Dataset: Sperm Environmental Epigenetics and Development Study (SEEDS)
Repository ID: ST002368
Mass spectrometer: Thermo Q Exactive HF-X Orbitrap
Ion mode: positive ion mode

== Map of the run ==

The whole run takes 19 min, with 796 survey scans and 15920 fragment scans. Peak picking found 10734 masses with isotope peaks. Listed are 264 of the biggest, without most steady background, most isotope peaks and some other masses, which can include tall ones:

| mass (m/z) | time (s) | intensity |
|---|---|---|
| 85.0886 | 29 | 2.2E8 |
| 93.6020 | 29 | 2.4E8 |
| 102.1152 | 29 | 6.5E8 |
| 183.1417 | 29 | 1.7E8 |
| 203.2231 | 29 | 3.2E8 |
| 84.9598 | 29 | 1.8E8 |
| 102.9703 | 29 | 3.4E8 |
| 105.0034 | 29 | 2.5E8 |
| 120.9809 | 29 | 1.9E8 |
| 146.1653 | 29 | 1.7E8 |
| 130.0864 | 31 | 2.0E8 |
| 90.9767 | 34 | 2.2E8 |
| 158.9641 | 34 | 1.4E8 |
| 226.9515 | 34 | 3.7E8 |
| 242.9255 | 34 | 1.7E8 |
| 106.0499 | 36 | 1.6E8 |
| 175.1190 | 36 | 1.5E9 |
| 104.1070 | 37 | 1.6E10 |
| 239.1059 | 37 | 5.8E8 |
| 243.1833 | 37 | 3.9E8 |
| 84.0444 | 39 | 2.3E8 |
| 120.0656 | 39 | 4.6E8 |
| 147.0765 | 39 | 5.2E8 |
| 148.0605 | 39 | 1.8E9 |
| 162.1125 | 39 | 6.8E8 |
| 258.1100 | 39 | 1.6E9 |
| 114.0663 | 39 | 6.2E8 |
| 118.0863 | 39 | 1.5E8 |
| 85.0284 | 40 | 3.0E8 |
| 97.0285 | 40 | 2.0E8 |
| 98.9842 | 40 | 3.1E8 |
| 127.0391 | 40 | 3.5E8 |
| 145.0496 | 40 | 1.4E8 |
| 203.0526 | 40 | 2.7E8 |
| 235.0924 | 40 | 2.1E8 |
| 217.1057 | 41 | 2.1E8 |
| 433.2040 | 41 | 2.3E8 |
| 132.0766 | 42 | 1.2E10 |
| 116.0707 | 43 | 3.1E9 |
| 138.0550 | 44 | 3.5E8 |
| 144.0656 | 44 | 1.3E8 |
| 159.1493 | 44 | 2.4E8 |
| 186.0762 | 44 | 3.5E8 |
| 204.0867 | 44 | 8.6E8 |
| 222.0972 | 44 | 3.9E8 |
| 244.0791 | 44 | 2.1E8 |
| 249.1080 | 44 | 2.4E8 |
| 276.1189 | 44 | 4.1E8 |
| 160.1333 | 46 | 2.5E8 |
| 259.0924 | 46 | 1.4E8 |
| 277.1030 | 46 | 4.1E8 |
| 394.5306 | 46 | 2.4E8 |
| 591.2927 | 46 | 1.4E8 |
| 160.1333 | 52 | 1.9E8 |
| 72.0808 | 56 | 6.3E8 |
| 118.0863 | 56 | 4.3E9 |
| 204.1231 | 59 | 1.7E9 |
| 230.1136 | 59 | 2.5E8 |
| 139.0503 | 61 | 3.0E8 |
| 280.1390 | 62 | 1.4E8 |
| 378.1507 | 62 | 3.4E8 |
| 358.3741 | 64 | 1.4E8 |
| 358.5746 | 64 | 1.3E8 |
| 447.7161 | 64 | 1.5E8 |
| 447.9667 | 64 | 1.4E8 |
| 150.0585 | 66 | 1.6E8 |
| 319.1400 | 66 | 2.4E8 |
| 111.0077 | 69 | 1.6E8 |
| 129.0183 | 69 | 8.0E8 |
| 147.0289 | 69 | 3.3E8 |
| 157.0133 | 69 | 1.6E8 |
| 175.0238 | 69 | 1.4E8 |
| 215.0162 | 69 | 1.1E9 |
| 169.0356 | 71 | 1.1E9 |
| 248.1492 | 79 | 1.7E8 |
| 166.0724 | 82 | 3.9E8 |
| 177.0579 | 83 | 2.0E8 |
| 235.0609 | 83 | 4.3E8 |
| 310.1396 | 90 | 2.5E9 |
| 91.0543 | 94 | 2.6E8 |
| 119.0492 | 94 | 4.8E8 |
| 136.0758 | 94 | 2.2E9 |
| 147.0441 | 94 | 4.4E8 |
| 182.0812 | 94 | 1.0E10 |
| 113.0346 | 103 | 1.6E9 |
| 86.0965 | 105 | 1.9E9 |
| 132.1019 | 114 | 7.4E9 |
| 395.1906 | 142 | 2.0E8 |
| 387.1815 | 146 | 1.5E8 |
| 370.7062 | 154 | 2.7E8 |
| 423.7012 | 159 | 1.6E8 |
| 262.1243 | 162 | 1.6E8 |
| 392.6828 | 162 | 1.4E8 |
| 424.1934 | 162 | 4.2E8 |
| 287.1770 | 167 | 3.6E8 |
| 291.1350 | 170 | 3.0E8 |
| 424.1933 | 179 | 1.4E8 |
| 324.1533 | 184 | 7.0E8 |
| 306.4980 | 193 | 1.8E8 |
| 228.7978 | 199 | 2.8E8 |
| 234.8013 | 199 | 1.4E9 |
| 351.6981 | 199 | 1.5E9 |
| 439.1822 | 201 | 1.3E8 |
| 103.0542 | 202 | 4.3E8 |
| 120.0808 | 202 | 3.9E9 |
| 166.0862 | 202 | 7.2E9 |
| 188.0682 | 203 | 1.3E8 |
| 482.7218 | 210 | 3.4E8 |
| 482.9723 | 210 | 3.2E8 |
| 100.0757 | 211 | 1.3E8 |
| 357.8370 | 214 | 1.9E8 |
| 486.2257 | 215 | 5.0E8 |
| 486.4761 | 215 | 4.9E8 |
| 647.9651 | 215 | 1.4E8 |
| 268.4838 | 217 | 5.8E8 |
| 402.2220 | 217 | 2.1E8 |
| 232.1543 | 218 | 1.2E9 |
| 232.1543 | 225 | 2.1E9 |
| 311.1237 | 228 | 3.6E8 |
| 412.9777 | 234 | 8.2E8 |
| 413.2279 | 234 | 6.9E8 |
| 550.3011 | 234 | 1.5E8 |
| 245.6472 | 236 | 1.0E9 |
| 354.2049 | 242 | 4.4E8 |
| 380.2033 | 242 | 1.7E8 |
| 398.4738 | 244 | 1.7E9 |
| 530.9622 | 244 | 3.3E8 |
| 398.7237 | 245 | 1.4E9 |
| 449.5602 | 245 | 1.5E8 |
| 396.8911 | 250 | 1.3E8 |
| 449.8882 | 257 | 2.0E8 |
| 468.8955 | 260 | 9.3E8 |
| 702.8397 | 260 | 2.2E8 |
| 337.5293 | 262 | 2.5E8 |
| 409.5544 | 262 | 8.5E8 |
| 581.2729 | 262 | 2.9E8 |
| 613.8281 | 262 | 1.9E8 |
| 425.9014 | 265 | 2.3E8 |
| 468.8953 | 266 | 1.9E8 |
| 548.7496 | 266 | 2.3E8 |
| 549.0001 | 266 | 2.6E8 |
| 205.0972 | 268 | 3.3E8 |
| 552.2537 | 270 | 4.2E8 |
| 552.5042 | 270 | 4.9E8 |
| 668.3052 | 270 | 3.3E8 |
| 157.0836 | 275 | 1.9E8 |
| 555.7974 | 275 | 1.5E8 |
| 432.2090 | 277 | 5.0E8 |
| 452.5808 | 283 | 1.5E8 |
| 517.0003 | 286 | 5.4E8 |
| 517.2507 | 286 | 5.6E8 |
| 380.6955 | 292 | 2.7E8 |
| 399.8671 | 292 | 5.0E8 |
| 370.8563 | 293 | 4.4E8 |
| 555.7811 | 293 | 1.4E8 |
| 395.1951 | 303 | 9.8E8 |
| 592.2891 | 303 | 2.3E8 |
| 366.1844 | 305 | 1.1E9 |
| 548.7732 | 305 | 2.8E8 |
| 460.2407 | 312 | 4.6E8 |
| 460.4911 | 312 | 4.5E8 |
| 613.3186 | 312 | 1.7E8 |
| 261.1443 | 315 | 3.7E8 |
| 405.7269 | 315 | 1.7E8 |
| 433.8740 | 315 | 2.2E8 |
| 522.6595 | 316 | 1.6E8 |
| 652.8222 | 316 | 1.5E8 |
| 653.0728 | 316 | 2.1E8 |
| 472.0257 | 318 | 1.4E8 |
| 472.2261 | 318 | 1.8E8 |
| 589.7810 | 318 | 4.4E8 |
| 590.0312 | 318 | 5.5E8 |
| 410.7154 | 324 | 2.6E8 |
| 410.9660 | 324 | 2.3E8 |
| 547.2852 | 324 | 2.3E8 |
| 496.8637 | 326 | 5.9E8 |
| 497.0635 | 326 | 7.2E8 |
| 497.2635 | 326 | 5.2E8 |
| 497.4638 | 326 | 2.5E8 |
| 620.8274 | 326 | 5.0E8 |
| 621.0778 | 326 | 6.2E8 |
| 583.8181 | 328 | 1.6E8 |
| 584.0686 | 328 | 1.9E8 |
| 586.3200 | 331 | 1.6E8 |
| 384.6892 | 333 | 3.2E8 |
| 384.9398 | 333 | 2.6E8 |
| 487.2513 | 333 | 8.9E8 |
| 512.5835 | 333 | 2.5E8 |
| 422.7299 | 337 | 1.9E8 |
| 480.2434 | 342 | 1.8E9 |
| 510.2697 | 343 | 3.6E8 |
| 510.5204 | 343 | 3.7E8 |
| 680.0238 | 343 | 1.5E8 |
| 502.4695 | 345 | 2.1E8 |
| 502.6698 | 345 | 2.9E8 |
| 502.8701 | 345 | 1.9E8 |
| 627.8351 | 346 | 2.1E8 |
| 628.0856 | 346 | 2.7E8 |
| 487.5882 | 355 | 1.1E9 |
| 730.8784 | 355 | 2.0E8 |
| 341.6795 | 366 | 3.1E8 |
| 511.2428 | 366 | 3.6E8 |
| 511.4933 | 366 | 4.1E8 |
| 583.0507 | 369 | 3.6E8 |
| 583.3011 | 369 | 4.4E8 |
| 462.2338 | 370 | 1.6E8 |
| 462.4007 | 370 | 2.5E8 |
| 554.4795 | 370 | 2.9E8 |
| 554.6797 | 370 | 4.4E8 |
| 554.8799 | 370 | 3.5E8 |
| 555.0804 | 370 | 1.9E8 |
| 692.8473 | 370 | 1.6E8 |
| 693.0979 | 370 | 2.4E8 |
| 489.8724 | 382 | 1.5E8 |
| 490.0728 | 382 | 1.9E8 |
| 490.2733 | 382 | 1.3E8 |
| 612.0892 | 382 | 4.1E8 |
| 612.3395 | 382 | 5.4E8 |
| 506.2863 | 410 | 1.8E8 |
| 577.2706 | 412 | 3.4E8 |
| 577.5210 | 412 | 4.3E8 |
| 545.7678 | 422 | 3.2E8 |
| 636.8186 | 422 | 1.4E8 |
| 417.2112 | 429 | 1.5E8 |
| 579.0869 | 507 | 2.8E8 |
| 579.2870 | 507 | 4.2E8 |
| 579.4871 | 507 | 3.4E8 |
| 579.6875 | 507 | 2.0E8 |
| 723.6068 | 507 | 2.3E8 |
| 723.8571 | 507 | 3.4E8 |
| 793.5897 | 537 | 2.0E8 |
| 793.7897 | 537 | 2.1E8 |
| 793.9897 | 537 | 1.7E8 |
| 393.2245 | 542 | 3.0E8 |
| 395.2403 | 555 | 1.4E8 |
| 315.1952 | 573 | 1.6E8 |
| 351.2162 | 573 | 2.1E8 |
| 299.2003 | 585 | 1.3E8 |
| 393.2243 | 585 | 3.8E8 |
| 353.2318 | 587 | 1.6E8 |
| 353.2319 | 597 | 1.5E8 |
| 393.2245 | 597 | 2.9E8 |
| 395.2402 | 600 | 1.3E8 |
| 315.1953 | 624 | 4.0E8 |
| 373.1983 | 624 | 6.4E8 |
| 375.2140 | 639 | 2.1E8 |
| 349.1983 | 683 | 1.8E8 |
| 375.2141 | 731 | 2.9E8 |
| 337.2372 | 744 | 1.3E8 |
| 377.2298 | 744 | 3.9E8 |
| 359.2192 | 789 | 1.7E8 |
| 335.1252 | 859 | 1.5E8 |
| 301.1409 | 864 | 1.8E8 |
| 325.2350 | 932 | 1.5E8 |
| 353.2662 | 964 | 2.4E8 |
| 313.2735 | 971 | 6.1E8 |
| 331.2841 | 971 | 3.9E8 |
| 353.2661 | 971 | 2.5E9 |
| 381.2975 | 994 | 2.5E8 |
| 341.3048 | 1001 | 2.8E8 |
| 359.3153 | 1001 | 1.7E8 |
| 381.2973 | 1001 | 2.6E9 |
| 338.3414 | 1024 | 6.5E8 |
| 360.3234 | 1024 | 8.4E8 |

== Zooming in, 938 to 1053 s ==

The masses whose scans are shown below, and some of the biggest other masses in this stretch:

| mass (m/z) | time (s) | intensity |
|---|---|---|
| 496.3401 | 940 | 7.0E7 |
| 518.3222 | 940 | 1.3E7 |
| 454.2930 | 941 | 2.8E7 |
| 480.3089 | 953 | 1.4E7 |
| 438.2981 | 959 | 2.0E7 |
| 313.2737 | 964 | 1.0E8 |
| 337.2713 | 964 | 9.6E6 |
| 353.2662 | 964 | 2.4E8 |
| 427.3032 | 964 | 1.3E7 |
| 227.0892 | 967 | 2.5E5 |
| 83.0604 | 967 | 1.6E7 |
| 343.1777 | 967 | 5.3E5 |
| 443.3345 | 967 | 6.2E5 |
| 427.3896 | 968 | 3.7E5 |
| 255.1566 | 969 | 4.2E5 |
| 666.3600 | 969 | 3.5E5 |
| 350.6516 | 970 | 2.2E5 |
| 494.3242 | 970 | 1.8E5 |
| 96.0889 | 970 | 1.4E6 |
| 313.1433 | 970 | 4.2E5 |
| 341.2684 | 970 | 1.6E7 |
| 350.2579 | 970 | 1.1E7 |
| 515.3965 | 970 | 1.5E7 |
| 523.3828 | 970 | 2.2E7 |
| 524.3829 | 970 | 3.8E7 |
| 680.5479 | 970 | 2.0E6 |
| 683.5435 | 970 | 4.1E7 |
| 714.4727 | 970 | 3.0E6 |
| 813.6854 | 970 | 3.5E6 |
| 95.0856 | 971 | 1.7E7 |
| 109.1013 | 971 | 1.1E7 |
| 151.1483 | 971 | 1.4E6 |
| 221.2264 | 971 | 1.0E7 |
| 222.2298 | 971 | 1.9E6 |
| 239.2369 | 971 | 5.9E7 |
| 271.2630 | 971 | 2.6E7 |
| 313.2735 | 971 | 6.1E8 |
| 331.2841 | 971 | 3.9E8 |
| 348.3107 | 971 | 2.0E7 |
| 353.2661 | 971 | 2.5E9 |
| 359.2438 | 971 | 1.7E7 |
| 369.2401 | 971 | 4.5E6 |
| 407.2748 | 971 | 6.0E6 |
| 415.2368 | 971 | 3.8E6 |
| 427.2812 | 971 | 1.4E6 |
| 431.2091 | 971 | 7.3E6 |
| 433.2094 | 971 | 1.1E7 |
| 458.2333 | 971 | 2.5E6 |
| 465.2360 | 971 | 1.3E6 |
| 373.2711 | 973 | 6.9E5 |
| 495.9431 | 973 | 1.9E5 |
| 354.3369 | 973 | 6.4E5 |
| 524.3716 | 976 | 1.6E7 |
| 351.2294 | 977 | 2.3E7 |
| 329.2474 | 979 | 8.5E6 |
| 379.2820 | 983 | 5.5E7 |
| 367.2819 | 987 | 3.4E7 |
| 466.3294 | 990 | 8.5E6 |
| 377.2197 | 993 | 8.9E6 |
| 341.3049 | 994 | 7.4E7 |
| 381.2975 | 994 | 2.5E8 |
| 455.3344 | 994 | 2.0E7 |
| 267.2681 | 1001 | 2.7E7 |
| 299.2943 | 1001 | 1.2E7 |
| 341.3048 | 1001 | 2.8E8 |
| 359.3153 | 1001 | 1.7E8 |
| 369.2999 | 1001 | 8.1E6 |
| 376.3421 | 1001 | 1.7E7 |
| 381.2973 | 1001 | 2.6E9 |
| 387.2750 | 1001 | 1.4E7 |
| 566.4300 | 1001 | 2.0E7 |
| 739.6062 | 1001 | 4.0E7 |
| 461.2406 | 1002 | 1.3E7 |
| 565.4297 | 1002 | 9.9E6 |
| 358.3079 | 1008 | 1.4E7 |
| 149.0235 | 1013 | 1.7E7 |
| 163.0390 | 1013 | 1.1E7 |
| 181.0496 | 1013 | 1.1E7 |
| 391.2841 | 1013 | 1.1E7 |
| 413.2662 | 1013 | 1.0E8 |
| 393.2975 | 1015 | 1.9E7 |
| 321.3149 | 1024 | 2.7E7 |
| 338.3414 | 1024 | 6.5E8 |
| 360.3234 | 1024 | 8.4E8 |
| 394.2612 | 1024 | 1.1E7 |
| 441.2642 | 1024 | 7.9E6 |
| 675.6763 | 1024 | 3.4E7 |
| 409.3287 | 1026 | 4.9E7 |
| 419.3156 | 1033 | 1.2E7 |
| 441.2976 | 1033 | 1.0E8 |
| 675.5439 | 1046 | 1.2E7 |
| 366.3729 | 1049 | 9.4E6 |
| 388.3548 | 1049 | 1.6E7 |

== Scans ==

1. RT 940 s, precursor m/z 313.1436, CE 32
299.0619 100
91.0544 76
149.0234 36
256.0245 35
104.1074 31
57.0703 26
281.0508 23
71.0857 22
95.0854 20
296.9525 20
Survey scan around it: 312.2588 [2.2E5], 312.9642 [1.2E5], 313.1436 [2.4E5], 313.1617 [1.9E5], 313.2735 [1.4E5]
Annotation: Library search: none. No confident formula. By mass alone: 104.1074 C5H14NO+, 95.0854 C7H11+, 91.0544 C7H7+, 71.0857 C5H11+, 57.0703 C4H9+. The spectrum may be mixed.

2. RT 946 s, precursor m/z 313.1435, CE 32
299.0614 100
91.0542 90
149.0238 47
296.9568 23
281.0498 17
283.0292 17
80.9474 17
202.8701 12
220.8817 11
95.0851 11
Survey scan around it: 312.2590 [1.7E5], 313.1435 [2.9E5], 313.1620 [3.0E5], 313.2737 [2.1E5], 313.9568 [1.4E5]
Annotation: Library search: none. No confident formula. By mass alone: 95.0851 C7H11+, 91.0542 C7H7+. The spectrum may be mixed.

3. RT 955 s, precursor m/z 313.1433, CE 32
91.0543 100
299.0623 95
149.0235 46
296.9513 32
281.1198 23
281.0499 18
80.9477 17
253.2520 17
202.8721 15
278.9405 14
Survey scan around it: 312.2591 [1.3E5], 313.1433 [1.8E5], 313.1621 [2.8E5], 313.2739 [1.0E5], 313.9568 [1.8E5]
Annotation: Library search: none. No confident formula. By mass alone: 91.0543 C7H7+. The spectrum may be mixed.

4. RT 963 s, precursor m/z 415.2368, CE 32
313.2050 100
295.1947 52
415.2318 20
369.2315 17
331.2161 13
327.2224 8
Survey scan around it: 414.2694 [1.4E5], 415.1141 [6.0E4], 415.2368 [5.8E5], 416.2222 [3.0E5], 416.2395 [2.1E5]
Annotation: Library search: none. Tentative formulas, best first: C19H35N4O4S+, score 0.20. Mass differences fit CH2O2 to 369.2315.

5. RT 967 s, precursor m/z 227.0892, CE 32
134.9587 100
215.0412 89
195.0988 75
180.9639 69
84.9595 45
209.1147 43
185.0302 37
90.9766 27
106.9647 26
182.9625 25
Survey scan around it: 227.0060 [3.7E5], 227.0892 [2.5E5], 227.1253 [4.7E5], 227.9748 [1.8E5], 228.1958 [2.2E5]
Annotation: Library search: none. No confident formula. The spectrum may be mixed.

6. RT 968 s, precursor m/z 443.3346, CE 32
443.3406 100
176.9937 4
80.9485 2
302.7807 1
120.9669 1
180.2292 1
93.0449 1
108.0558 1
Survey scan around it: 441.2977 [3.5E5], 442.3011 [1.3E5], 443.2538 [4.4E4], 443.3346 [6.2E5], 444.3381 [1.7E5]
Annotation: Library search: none. No confident formula. By mass alone: 108.0558 C5H6N3+, 93.0449 C5H5N2+.

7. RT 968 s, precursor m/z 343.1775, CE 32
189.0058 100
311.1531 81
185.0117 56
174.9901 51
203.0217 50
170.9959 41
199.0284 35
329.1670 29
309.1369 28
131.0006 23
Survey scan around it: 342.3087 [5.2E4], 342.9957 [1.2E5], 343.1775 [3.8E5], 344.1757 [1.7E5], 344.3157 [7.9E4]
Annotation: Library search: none. No confident formula.

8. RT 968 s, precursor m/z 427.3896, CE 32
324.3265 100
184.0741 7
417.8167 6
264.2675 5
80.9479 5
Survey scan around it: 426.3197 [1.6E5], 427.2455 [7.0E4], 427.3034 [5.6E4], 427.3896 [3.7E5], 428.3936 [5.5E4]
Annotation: Ion formula probably C25H51N2O3+.
Peak assignments:
324.3265: C21H42NO+
Possible structures for C25H50N2O3 [M+H]+ (probability):
carboxymethyl-dimethyl-[3-(octadecanoylamino)propyl]azanium, CCCCCCCCCCCCCCCCCC(=O)NCCC[N+](C)(C)CC(=O)[O-] (0.34)
CC(C)CCCCCCCCCCCCCCC(=O)NCCC[N+](C)(C)CC(=O)[O-] (0.07)
not listed (0.59)

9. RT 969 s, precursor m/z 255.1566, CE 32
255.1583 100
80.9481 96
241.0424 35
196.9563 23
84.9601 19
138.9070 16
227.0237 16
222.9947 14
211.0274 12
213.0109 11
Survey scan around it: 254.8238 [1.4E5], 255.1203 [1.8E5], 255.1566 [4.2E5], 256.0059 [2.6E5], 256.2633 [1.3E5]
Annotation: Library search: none. No confident formula. The spectrum may be mixed.

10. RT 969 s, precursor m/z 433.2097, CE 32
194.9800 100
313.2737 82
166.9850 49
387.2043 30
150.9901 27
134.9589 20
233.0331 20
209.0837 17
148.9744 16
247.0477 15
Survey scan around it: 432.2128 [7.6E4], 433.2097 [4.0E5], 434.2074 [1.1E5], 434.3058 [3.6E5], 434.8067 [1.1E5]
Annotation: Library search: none. No confident formula. Mass differences fit CH2O2 to 387.2043.

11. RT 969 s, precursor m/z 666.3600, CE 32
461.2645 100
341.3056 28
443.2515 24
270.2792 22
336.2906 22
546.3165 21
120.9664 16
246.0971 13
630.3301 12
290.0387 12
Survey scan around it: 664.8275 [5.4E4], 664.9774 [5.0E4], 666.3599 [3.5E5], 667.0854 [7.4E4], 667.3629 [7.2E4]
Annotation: Ion formula probably C29H58NNaO12P+.
Peak assignments:
546.3165: C25H50NNaO8P+
461.2645: C21H43NaO7P+
341.3056: C21H41O3+
336.2906: C21H38NO2+
270.2792: C17H36NO+
246.0971: C10H16NO6+

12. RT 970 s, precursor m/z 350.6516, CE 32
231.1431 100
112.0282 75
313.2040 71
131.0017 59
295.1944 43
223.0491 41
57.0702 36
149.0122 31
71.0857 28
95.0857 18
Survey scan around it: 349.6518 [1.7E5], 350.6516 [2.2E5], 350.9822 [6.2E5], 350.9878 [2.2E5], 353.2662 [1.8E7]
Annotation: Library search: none. No confident formula. By mass alone: 95.0857 C7H11+, 71.0857 C5H11+, 57.0702 C4H9+. The spectrum may be mixed.

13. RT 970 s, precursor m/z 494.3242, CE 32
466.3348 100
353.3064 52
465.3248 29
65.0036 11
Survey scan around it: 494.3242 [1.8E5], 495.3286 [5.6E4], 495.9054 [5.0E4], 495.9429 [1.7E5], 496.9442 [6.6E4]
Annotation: Ion formula probably C24H49NO7P+.

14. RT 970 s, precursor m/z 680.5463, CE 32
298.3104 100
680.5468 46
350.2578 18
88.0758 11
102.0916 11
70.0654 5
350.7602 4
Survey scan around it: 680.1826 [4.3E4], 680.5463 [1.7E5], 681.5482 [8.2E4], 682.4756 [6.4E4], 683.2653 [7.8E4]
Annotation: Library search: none. No confident formula. By mass alone: 102.0916 C5H12NO+, 88.0758 C4H10NO+, 70.0654 C4H8N+.

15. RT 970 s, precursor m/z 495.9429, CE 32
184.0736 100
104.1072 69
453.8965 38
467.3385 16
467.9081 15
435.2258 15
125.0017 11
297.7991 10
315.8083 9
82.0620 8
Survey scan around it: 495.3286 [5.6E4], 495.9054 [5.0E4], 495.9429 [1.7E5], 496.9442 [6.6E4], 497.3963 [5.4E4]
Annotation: Likely inorganic or metal-containing ion.

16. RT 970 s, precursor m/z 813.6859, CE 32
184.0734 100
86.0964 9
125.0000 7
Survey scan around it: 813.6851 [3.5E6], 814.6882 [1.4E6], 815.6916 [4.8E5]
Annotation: Level 3: SM 42:2;O2 | C47H93N2O6P | [M+H]+. Only the total of carbons and double bonds is known.
Peak assignments:
184.0734: C5H15NO4P+
125.0000: C2H6O4P+
86.0964: C5H12N+

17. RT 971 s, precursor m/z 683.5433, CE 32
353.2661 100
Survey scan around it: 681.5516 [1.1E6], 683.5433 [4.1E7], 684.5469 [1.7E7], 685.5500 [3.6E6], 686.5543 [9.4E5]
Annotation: Ion formula probably C38H76NaO8+. This scan alone may not settle the call.
Peak assignments:
353.2661: C19H38NaO4+

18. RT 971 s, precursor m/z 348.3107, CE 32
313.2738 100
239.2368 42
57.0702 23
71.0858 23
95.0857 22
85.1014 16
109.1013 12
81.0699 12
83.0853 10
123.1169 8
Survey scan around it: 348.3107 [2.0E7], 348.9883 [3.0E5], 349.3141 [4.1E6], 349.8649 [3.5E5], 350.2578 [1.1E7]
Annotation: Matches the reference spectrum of MG 16:0: C19H38O4, ion [M+NH4]+.
Peak assignments:
313.2738: C19H37O3+
239.2368: C16H31O+
123.1169: C9H15+
109.1013: C8H13+
95.0857: C7H11+
85.1014: C6H13+
83.0853: C6H11+
81.0699: C6H9+
71.0858: C5H11+

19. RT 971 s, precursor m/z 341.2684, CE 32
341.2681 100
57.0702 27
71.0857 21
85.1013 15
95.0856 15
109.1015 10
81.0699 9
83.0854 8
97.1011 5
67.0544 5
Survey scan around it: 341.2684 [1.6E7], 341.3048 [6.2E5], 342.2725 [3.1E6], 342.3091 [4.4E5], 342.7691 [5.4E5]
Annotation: Ion formula probably C20H37O4+. This spectrum alone may not be enough to confirm it.
Peak assignments:
341.2681: C20H37O4+ (precursor)
109.1015: C8H13+
97.1011: C7H13+
95.0856: C7H11+
85.1013: C6H13+
83.0854: C6H11+
81.0699: C6H9+
71.0857: C5H11+
67.0544: C5H7+
57.0702: C4H9+

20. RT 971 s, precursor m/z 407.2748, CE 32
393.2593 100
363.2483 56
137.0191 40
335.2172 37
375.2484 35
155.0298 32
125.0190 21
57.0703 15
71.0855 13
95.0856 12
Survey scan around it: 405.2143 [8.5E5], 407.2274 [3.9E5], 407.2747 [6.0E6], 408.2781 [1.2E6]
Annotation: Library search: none. No confident formula. Mass differences fit CH4O to 375.2484. By mass alone: 95.0856 C7H11+, 71.0855 C5H11+, 57.0703 C4H9+.

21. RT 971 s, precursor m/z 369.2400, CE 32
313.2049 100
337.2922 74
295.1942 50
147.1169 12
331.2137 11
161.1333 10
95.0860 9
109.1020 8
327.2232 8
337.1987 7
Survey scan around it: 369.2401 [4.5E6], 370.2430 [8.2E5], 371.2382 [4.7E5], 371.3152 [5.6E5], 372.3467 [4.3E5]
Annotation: Appears at about the same time as scan 18, and the two masses fit one molecule, C19H38O4, as [M+NH4]+ there and [M+K]+ here. Going by this scan only: Ion formula C22H34NaO3+; adduct and structure open. This scan alone may not settle the call. Much of the strong signal is not assigned to this ion.

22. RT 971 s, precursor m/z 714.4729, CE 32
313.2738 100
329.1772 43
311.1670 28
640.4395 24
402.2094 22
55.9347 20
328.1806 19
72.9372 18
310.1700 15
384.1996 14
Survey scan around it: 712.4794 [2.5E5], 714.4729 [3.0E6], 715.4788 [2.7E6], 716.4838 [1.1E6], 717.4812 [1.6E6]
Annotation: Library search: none. No confident formula.

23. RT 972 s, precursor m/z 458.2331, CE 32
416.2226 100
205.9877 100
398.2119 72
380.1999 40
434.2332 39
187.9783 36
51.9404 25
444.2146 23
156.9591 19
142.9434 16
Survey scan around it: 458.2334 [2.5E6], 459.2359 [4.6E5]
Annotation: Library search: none. Tentative formulas, best first: C21H36N3O6S+, score 0.08. Mass differences fit C2H2O to 416.2226, C2H4O2 to 398.2119.

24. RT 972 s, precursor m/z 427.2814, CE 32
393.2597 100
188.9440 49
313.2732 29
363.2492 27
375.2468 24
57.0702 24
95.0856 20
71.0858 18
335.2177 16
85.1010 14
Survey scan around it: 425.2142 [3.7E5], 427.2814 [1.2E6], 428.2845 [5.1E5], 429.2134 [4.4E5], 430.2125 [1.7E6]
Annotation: Ion formula C25H40NaO4+; adduct and structure open. This ion alone may not settle the call.

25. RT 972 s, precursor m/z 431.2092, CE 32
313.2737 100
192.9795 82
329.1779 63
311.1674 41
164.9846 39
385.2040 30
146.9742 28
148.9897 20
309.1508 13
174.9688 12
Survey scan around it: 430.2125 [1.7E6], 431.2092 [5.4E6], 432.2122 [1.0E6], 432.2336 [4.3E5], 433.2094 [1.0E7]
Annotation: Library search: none. No confident formula. Mass differences fit CH2O2 to 385.2040.

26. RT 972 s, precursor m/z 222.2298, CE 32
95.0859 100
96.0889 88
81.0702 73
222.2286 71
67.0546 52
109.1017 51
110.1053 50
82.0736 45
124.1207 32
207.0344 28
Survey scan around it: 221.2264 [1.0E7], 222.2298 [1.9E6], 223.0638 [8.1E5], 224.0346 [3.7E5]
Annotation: Ion formula C16H29+; adduct and structure open. What was isolated is the M+1 isotope of that ion.

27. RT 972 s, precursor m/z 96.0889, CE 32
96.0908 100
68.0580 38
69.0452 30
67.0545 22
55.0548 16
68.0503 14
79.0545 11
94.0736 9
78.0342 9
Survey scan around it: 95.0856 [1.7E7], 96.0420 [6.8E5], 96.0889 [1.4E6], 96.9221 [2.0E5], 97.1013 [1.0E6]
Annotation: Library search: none. No confident formula. Mass differences fit C2H4 to 68.0580.

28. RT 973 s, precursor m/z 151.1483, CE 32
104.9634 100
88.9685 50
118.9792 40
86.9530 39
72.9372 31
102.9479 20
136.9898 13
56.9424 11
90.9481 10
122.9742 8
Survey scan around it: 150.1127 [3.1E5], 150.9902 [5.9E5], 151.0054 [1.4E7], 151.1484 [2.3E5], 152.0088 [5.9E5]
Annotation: Ion formula probably C11H19+. This spectrum alone may not be enough to confirm it. Much of the strong signal is not assigned to this ion. The spectrum may be mixed.

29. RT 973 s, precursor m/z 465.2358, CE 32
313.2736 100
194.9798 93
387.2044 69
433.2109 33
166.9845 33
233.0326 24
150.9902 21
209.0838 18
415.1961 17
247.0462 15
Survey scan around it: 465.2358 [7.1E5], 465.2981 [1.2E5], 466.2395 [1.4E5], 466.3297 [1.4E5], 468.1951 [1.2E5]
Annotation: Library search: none. Tentative formulas, best first: C20H38N2O8P+, score 0.08. Mass differences fit CH4O to 433.2109.

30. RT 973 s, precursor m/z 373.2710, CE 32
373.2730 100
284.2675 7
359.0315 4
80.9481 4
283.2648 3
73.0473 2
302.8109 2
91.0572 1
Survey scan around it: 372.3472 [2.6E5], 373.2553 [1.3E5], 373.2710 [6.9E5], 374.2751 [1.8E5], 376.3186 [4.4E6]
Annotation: Likely siloxane background ion.

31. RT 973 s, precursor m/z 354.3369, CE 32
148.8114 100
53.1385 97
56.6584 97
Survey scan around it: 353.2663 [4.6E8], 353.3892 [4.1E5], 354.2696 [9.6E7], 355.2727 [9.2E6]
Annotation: Ion formula probably C22H44NO2+. This ion alone may not settle the call. The spectrum may be mixed.

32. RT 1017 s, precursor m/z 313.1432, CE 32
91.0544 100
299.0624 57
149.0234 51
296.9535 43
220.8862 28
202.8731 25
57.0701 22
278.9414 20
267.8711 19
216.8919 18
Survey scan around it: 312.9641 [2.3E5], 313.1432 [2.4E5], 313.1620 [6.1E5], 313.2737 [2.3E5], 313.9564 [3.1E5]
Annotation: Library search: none. No confident formula. By mass alone: 91.0544 C7H7+, 57.0701 C4H9+. The spectrum may be mixed.

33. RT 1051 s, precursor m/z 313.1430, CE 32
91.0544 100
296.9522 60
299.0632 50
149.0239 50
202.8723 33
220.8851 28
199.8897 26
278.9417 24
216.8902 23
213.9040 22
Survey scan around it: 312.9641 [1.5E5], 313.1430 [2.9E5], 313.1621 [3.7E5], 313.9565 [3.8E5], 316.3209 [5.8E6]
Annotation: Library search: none. No confident formula. By mass alone: 91.0544 C7H7+. The spectrum may be mixed.

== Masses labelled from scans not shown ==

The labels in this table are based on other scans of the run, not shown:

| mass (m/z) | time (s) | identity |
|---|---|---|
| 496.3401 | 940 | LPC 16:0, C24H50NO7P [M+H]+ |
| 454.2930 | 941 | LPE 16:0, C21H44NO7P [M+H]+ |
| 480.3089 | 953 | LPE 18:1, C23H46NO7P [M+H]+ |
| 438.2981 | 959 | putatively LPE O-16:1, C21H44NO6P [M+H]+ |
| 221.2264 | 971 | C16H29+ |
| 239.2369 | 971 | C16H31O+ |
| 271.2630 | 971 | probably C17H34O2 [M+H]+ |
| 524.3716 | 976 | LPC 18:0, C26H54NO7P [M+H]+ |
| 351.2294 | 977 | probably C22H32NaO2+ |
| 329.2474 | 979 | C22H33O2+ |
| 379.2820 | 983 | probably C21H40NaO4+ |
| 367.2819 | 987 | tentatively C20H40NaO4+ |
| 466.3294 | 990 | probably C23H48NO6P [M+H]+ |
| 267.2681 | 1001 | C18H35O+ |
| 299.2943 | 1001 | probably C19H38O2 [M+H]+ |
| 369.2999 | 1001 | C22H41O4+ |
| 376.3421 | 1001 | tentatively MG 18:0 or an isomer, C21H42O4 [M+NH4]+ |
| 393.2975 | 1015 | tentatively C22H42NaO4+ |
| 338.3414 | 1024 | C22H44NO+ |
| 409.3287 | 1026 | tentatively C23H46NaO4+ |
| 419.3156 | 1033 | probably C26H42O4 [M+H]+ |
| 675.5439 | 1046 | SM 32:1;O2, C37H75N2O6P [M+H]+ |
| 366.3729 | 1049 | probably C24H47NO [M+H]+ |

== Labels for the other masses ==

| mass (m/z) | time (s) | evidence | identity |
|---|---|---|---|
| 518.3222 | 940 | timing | probably [M+Na]+ of the molecule that gives 496.3401 (LPC 16:0) |
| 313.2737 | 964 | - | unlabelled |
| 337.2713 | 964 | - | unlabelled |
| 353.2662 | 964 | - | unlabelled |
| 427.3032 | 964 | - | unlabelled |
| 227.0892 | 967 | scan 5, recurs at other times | unlabelled (perhaps background, or a peak's tail) |
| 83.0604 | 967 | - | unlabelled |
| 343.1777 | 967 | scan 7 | unlabelled |
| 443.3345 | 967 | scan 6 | unlabelled |
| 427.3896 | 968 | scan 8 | tentatively C25H51N2O3+ |
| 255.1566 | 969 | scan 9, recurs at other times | unlabelled (perhaps background, or a peak's tail) |
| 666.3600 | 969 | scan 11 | tentatively C29H58NNaO12P+ |
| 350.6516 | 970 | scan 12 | unlabelled |
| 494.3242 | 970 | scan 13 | tentatively C24H49NO7P+ |
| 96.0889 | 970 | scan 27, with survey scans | probably an isotope peak of 95.0856 |
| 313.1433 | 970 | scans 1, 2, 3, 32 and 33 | unlabelled |
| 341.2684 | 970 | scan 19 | tentatively C20H37O4+ |
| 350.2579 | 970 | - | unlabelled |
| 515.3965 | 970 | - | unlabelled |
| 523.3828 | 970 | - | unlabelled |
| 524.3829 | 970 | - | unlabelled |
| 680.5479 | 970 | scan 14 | unlabelled |
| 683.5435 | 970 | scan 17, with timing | probably [2M+Na]+ of the molecule that gives 348.3107 (putatively MG 16:0) |
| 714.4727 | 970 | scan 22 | unlabelled |
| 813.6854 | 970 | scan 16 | SM 42:2;O2, C47H93N2O6P [M+H]+ |
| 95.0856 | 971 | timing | probably an in-source fragment of the molecule that gives 348.3107 (putatively MG 16:0) |
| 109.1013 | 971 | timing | probably an in-source fragment of the molecule that gives 348.3107 (putatively MG 16:0) |
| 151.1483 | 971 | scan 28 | tentatively C11H19+ (the spectrum may be mixed) |
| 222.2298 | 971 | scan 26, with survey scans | probably an isotope peak of 221.2264 |
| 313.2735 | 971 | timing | probably [M+H-H2O]+ of the molecule that gives 348.3107 (putatively MG 16:0) |
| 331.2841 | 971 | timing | probably [M+H]+ of the molecule that gives 348.3107 (putatively MG 16:0) |
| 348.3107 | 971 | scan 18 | putatively MG 16:0, C19H38O4 [M+NH4]+ |
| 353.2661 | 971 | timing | probably [M+Na]+ of the molecule that gives 348.3107 (putatively MG 16:0) |
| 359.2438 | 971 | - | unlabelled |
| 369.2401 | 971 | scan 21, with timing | probably C22H34NaO3+ (the spectrum may be mixed), though it may just be [M+K]+ of the molecule that gives 348.3107 (putatively MG 16:0) |
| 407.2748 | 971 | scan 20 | unlabelled |
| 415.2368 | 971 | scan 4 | unlabelled |
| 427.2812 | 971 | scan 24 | probably C25H40NaO4+ |
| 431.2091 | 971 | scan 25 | unlabelled |
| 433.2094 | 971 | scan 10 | unlabelled |
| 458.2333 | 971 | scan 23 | unlabelled |
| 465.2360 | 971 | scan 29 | unlabelled |
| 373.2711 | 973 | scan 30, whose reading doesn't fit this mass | unlabelled |
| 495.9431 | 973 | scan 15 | probably an inorganic or metal-containing ion |
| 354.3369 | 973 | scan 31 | tentatively C22H44NO2+ (the spectrum may be mixed) |
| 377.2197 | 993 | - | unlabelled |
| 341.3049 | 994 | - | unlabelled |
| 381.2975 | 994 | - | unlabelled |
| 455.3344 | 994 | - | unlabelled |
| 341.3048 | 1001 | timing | probably [M+H-H2O]+ of the molecule that gives 376.3421 (tentatively MG 18:0 or an isomer) |
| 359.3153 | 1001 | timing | probably [M+H]+ of the molecule that gives 376.3421 (tentatively MG 18:0 or an isomer) |
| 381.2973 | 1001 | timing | probably [M+Na]+ of the molecule that gives 376.3421 (tentatively MG 18:0 or an isomer) |
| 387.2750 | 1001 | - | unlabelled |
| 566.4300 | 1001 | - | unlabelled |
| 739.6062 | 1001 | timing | probably [2M+Na]+ of the molecule that gives 376.3421 (tentatively MG 18:0 or an isomer) |
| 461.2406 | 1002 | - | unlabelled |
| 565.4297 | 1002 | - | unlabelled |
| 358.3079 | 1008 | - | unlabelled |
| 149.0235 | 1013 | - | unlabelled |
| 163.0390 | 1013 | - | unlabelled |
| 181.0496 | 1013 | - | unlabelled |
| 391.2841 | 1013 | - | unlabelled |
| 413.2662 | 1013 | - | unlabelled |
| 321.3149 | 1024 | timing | probably [M+H-NH3]+ of the molecule that gives 338.3414 (C22H43NO) |
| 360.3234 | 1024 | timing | probably [M+Na]+ of the molecule that gives 338.3414 (C22H43NO) |
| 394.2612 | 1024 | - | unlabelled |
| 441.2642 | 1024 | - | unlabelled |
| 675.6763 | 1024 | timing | probably [2M+H]+ of the molecule that gives 338.3414 (C22H43NO) |
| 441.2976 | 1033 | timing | probably [M+Na]+ of the molecule that gives 419.3156 (C26H42O4) |
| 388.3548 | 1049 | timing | probably [M+Na]+ of the molecule that gives 366.3729 (C24H47NO) |

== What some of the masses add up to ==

- At 940 s, 2 masses probably come from one molecule, LPC 16:0 (C24H50NO7P): 496.3401 [M+H]+ and 518.3222 [M+Na]+.
- At 971 s, 7 masses probably come from one molecule, putatively MG 16:0 (C19H38O4): 348.3107 [M+NH4]+, 331.2841 [M+H]+, 353.2661 [M+Na]+, 313.2735 [M+H-H2O]+, 683.5435 [2M+Na]+, 95.0856 fragment and 109.1013 fragment.
- At 1001 s, 5 masses probably come from one molecule, tentatively MG 18:0 or an isomer (C21H42O4): 376.3421 [M+NH4]+, 359.3153 [M+H]+, 381.2973 [M+Na]+, 341.3048 [M+H-H2O]+ and 739.6062 [2M+Na]+.
- At 1024 s, 4 masses probably come from one molecule, C22H43NO: 338.3414 [M+H]+, 360.3234 [M+Na]+, 675.6763 [2M+H]+ and 321.3149 [M+H-NH3]+.
- At 1033 s, 2 masses probably come from one molecule, C26H42O4: 419.3156 [M+H]+ and 441.2976 [M+Na]+.
- At 1049 s, 2 masses probably come from one molecule, C24H47NO: 366.3729 [M+H]+ and 388.3548 [M+Na]+.